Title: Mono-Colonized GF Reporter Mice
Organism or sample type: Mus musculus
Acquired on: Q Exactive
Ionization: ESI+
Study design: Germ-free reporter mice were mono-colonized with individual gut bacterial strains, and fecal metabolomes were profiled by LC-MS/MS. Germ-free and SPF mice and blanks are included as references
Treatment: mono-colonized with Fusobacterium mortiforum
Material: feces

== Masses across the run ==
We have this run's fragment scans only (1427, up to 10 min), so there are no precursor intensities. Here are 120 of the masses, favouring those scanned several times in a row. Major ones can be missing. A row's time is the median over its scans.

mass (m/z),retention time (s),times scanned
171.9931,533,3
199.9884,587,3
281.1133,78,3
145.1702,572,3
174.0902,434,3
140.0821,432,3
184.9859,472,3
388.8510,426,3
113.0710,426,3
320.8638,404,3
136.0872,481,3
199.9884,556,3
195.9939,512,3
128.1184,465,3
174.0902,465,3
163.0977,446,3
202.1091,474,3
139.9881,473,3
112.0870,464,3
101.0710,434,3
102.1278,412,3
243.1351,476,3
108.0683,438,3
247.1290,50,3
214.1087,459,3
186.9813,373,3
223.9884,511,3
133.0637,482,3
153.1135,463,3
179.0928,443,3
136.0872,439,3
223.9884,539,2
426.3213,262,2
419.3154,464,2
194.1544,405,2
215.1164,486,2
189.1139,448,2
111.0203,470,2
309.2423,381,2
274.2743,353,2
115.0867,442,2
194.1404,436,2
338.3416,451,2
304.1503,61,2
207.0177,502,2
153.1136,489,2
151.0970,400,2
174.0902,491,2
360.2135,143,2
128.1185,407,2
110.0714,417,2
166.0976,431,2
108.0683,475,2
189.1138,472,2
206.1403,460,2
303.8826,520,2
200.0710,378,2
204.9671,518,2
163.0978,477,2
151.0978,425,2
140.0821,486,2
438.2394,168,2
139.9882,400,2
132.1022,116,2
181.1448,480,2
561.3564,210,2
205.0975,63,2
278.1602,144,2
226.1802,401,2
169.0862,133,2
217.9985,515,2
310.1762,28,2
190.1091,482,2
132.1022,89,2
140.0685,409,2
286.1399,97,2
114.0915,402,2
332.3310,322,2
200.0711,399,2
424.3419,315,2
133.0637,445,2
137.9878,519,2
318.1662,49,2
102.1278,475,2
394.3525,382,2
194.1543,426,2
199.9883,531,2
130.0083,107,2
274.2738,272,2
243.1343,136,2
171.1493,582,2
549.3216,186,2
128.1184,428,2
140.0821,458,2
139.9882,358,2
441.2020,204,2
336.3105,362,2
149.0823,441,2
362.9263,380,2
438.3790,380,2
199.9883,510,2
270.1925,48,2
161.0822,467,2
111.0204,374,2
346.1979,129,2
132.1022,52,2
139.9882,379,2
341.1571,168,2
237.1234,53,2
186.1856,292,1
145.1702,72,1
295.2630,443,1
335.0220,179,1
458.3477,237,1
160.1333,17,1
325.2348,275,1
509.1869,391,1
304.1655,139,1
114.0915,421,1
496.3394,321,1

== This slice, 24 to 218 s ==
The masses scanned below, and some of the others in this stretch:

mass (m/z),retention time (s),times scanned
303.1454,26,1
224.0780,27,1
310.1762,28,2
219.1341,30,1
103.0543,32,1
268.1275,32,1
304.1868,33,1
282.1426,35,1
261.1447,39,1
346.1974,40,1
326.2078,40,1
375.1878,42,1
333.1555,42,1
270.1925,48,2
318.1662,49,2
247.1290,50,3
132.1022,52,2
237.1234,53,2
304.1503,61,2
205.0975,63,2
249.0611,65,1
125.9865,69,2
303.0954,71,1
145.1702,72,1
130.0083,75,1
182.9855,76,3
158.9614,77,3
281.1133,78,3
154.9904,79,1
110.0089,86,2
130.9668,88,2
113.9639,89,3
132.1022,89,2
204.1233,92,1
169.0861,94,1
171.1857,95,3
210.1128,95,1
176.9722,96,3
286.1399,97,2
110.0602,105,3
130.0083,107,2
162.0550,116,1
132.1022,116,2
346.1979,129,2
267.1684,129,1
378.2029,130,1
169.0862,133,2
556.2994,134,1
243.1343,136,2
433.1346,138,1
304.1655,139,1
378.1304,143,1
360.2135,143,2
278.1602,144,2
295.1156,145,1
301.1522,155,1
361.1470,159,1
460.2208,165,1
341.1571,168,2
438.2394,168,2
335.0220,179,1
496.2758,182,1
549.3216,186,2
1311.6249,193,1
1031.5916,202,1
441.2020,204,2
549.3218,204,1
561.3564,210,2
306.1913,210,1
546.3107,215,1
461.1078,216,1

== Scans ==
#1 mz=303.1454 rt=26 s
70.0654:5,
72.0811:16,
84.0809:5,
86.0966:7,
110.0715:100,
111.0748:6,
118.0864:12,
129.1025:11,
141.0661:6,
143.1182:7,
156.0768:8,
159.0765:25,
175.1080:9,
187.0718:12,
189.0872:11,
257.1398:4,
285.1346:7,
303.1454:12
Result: Tentatively Histidinyl-Phenylalanine, NC(Cc1cnc[nH]1)C(=O)NC(Cc1ccccc1)C(=O)O or a related isomer (C15H18N4O3, [M+H]+).
Candidates for C15H18N4O3 [M+H]+, with the chance of each:
- Histidinyl-Phenylalanine, NC(Cc1cnc[nH]1)C(=O)NC(Cc1ccccc1)C(=O)O: 0.14
- Phe-his, NC(Cc1ccccc1)C(=O)NC(Cc1cnc[nH]1)C(=O)O: 0.06
- not listed: 0.80

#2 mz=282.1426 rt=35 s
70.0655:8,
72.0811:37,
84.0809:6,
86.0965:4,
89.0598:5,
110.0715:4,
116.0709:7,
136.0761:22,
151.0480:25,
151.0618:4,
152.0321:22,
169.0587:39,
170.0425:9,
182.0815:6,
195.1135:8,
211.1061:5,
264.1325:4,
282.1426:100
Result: C11H21N3NaO4+; most likely C11H21N3O4 as [M+Na]+. No structure assigned. This ion alone may not settle the call.

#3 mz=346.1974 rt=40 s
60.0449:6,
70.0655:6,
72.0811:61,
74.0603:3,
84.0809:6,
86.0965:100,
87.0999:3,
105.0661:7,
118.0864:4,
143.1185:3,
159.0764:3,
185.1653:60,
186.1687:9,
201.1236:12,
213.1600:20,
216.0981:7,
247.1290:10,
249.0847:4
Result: C15H28N3O6+; most likely C15H27N3O6 as [M+H]+. No structure assigned. Class: Polypeptides.
Candidates for C15H27N3O6 [M+H]+, with the chance of each:
- Val-Leu-Asp, CC(C)CC(NC(=O)C(N)C(C)C)C(=O)NC(CC(=O)O)C(=O)O: 0.11
- Val-Ile-Asp, CCC(C)C(NC(=O)C(N)C(C)C)C(=O)NC(CC(=O)O)C(=O)O: 0.05
- Leu-Val-Asp, CC(C)CC(N)C(=O)NC(C(=O)NC(CC(=O)O)C(=O)O)C(C)C: 0.03
- not listed: 0.81

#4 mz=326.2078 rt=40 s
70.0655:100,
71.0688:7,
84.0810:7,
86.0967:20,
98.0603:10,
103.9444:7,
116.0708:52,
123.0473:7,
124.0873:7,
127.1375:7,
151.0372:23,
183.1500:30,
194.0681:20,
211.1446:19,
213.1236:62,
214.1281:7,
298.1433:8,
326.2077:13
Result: Tentatively Ile-Pro-Pro, CCC(C)C(N)C(=O)N1CCCC1C(=O)N1CCCC1C(=O)O or a related isomer (C16H27N3O4, [M+H]+).

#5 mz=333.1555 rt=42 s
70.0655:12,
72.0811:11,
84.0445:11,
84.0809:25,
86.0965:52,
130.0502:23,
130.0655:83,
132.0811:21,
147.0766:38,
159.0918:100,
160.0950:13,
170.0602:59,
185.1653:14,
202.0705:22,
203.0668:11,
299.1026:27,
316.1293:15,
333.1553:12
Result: Tentatively tryptophylglutamine, NC(=O)CCC(NC(=O)C(N)Cc1c[nH]c2ccccc12)C(=O)O or a related isomer (C16H20N4O4, [M+H]+).

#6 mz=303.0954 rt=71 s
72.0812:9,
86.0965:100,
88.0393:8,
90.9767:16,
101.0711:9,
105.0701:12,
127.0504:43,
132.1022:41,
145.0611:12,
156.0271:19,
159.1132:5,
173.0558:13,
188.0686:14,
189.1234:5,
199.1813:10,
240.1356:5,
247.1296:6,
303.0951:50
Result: Tentatively Asp-Phe, NC(CC(=O)O)C(=O)NC(Cc1ccccc1)C(=O)O or a related isomer (C13H16N2O5, [M+Na]+). Class: Carboxylic acids and derivatives.

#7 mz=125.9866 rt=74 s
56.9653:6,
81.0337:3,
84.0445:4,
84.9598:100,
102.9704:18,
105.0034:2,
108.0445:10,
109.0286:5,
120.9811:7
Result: Likely calcium adduct ion: CaC3H4NO2+.

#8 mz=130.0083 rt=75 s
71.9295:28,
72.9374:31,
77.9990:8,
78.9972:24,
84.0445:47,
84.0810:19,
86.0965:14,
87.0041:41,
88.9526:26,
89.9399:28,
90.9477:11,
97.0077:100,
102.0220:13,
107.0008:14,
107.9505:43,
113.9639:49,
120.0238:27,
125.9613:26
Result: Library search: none. No formula scored well.

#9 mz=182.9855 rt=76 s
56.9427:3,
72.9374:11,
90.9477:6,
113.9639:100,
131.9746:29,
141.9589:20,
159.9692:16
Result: Likely inorganic or metal-containing ion.

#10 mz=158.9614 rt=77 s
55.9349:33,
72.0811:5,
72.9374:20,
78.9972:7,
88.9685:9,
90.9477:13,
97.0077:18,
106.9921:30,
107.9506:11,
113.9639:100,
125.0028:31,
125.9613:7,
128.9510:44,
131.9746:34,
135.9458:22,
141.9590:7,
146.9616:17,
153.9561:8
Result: Likely salt cluster ion.

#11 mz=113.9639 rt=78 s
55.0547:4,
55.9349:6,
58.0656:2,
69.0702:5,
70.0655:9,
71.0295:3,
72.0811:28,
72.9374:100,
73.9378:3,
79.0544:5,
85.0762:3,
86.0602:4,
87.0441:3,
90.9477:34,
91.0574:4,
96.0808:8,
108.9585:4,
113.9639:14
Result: Likely iron adduct ion: FeC2H4NO+. A better scan would help confirm this.

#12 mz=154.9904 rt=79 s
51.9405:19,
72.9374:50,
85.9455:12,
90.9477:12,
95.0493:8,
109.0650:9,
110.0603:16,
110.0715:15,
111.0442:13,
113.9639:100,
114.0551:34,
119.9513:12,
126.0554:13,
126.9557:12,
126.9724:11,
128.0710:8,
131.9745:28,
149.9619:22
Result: Likely iron adduct ion: FeC4H7N2O+.

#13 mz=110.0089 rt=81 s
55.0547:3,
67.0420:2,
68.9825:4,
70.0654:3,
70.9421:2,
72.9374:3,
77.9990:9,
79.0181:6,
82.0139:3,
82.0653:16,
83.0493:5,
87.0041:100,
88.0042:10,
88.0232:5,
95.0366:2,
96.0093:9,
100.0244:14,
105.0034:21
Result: Likely magnesium adduct ion: MgC3H4NO2+.

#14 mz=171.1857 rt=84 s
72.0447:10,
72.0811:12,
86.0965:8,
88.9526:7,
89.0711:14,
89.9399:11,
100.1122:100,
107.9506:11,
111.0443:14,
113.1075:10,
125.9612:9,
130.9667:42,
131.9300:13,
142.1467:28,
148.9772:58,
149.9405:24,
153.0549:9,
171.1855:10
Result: The ion is C10H23N2+. A better scan would help confirm this. Much of the strong signal is not assigned to this ion.

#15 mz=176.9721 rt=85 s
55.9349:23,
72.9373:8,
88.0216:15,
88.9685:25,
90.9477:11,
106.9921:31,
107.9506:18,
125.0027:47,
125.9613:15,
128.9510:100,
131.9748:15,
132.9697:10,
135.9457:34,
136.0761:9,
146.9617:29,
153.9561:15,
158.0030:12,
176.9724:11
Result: Likely inorganic or metal-containing ion.

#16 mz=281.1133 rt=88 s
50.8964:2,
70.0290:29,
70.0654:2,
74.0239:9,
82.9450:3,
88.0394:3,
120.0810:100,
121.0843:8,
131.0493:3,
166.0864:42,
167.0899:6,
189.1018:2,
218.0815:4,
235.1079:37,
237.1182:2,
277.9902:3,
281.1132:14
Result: [M+H]+ of C13H16N2O5; best candidate, uncertain: beta-aspartyl-phenylalanine, NC(CC(=O)NC(Cc1ccccc1)C(=O)O)C(=O)O.
Candidates for C13H16N2O5 [M+H]+, with the chance of each:
- beta-aspartyl-phenylalanine, NC(CC(=O)NC(Cc1ccccc1)C(=O)O)C(=O)O: 0.62
- Asp-Phe, NC(CC(=O)O)C(=O)NC(Cc1ccccc1)C(=O)O: 0.05
- not listed: 0.33

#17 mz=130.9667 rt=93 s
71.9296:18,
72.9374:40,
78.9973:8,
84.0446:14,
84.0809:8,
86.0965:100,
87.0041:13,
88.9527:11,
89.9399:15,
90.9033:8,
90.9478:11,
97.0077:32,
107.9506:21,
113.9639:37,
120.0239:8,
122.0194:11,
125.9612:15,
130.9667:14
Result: Likely iron adduct ion: FeC2H5NO2+.

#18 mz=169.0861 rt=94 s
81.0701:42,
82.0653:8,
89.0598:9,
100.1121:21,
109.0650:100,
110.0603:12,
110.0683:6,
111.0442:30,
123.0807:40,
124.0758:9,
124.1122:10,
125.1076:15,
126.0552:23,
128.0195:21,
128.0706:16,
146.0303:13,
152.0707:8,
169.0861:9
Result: C9H13O3+; most likely C9H12O3 as [M+H]+. No structure assigned. A better scan would help confirm this.
Candidates for C9H12O3 [M+H]+, with the chance of each:
- 3-methyl-2-(3-oxobutyl)-2H-furan-5-one, CC(=O)CCC1OC(=O)C=C1C: 0.07
- CC(=O)CCC1=C(C)COC1=O (in silico): 0.04
- not listed: 0.89

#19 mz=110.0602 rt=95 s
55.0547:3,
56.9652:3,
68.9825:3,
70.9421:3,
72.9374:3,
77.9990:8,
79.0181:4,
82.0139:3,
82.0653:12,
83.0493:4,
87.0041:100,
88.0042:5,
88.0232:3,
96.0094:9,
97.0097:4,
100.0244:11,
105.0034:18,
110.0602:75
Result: Best ion formula, uncertain: C6H8NO+. A better scan would help confirm this. Much of the strong signal is not assigned to this ion.

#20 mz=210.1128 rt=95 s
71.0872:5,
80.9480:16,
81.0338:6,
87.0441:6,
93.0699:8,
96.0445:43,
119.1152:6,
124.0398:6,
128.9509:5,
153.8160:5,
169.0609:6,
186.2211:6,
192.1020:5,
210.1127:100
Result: C11H16NO3+; most likely C11H15NO3 as [M+H]+. No structure assigned.
Candidates for C11H15NO3 [M+H]+, with the chance of each:
- 6-(furan-3-yl)-2-(hydroxymethyl)-3-methylpiperidin-4-one, CC1C(=O)CC(c2ccoc2)NC1CO: 0.08
- CN1C(=O)C2(C)C3CCC(O3)C2(C)C1=O: 0.06
- not listed: 0.86

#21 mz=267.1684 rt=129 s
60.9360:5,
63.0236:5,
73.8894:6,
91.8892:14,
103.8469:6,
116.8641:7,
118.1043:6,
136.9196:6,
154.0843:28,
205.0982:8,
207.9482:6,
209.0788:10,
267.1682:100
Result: The ion is C12H24N2NaO3+. This ion alone may not settle the call.

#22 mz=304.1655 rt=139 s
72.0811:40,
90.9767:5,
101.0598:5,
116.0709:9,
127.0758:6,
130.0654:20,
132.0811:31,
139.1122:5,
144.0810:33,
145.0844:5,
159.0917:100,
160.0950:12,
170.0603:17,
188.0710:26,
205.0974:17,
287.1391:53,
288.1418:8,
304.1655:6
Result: Likely Val-trp, CC(C)C(N)C(=O)NC(Cc1c[nH]c2ccccc12)C(=O)O or a close isomer (C16H21N3O3, [M+H]+).

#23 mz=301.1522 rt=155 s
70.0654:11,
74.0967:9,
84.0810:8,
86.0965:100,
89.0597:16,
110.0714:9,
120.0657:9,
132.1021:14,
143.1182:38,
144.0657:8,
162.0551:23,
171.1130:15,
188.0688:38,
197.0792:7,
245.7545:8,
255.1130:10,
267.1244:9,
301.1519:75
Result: C15H22N2NaO3+; most likely C15H22N2O3 as [M+Na]+. No structure assigned. This ion alone may not settle the call.

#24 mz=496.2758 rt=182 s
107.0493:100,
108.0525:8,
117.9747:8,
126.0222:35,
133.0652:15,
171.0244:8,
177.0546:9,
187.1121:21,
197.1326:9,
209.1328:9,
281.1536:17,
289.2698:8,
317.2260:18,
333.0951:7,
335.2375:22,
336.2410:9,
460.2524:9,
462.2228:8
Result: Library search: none. No formula scored well. By mass alone: 107.0493 C7H7O+.

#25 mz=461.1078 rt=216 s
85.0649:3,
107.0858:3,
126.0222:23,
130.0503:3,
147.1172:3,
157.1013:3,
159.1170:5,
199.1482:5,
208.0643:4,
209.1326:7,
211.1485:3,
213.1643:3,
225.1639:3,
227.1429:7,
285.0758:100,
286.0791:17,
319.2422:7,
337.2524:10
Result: C22H21O11+; most likely C22H20O11 as [M+H]+. No structure assigned.

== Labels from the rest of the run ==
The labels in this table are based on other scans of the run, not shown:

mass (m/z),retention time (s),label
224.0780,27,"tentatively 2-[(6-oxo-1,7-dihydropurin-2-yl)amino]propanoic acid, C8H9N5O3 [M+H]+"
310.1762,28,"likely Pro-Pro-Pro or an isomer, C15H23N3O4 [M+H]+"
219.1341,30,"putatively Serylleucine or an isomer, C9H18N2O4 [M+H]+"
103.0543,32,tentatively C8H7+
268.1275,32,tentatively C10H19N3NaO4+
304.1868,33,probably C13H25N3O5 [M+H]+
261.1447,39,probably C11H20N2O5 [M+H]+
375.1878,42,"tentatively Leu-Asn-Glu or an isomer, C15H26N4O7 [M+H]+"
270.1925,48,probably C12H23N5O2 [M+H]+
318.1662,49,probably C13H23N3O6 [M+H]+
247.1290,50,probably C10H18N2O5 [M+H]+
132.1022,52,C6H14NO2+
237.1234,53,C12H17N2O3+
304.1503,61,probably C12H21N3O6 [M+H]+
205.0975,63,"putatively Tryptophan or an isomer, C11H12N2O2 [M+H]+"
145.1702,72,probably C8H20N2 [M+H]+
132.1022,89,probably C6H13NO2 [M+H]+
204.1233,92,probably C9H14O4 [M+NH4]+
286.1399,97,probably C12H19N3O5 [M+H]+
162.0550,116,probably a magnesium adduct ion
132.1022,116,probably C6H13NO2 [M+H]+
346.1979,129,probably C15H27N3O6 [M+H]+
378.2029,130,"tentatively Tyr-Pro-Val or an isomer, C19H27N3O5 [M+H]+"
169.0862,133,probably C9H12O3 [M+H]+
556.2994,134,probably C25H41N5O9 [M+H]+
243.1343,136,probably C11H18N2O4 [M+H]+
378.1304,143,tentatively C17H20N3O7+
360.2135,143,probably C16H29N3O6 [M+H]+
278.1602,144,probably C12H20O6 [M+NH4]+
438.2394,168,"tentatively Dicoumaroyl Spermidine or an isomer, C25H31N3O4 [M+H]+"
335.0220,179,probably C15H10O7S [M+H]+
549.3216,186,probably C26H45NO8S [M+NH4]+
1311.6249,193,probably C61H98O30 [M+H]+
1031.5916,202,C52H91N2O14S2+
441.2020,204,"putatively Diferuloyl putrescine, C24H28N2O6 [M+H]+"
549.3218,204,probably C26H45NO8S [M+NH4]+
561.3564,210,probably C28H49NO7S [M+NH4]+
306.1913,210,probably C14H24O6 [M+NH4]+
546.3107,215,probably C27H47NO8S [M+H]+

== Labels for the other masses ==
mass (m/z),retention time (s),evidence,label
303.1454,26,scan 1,"tentatively Histidinyl-Phenylalanine or an isomer, C15H18N4O3 [M+H]+"
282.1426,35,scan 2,probably C11H21N3O4 [M+Na]+
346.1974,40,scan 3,probably C15H27N3O6 [M+H]+
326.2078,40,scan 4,"tentatively Ile-Pro-Pro or an isomer, C16H27N3O4 [M+H]+"
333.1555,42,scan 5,"tentatively tryptophylglutamine or an isomer, C16H20N4O4 [M+H]+"
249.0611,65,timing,probably [M+2Na-H]+ of the molecule that gives 205.0975 (putatively Tryptophan or an isomer)
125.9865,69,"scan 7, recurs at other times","probably a calcium adduct ion (perhaps background, or a peak's tail)"
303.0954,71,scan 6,"tentatively Asp-Phe or an isomer, C13H16N2O5 [M+Na]+"
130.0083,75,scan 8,unknown
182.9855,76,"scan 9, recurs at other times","probably an inorganic or metal-containing ion (perhaps background, or a peak's tail)"
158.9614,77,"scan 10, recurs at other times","probably a salt cluster ion (perhaps background, or a peak's tail)"
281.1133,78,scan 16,"tentatively beta-aspartyl-phenylalanine, C13H16N2O5 [M+H]+"
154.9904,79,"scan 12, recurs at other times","probably an iron adduct ion (perhaps background, or a peak's tail)"
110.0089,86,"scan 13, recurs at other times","probably a magnesium adduct ion (perhaps background, or a peak's tail)"
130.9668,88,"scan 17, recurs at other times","probably an iron adduct ion (perhaps background, or a peak's tail)"
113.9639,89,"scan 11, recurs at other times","probably an iron adduct ion (perhaps background, or a peak's tail)"
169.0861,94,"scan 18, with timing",probably [M+H-H2O]+ of the molecule that gives 204.1233 (C9H14O4)
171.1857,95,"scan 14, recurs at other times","probably C10H23N2+ (the spectrum may be mixed) (perhaps background, or a peak's tail)"
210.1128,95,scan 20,probably C11H15NO3 [M+H]+
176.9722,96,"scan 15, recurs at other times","probably an inorganic or metal-containing ion (perhaps background, or a peak's tail)"
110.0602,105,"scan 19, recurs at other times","tentatively C6H8NO+ (the spectrum may be mixed) (perhaps background, or a peak's tail)"
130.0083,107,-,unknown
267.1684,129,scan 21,probably C12H24N2NaO3+
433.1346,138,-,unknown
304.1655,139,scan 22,"likely Val-trp or an isomer, C16H21N3O3 [M+H]+"
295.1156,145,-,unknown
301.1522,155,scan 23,probably C15H22N2O3 [M+Na]+
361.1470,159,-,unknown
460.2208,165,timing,probably [M+Na]+ of the molecule that gives 438.2394 (tentatively Dicoumaroyl Spermidine or an isomer)
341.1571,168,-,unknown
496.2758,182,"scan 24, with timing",probably [M+H-2H2O]+ of the molecule that gives 549.3216 (C26H45NO8S)
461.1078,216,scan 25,probably C22H20O11 [M+H]+

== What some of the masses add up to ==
- At 63 s, 2 masses probably come from one molecule, putatively Tryptophan or an isomer (C11H12N2O2): 205.0975 [M+H]+ and 249.0611 [M+2Na-H]+.
- At 92 s, 2 masses probably come from one molecule, C9H14O4: 204.1233 [M+NH4]+ and 169.0861 [M+H-H2O]+.
- At 168 s, 2 masses probably come from one molecule, tentatively Dicoumaroyl Spermidine or an isomer (C25H31N3O4): 438.2394 [M+H]+ and 460.2208 [M+Na]+.
- At 186 s, 2 masses probably come from one molecule, C26H45NO8S: 549.3216 [M+NH4]+ and 496.2758 [M+H-2H2O]+.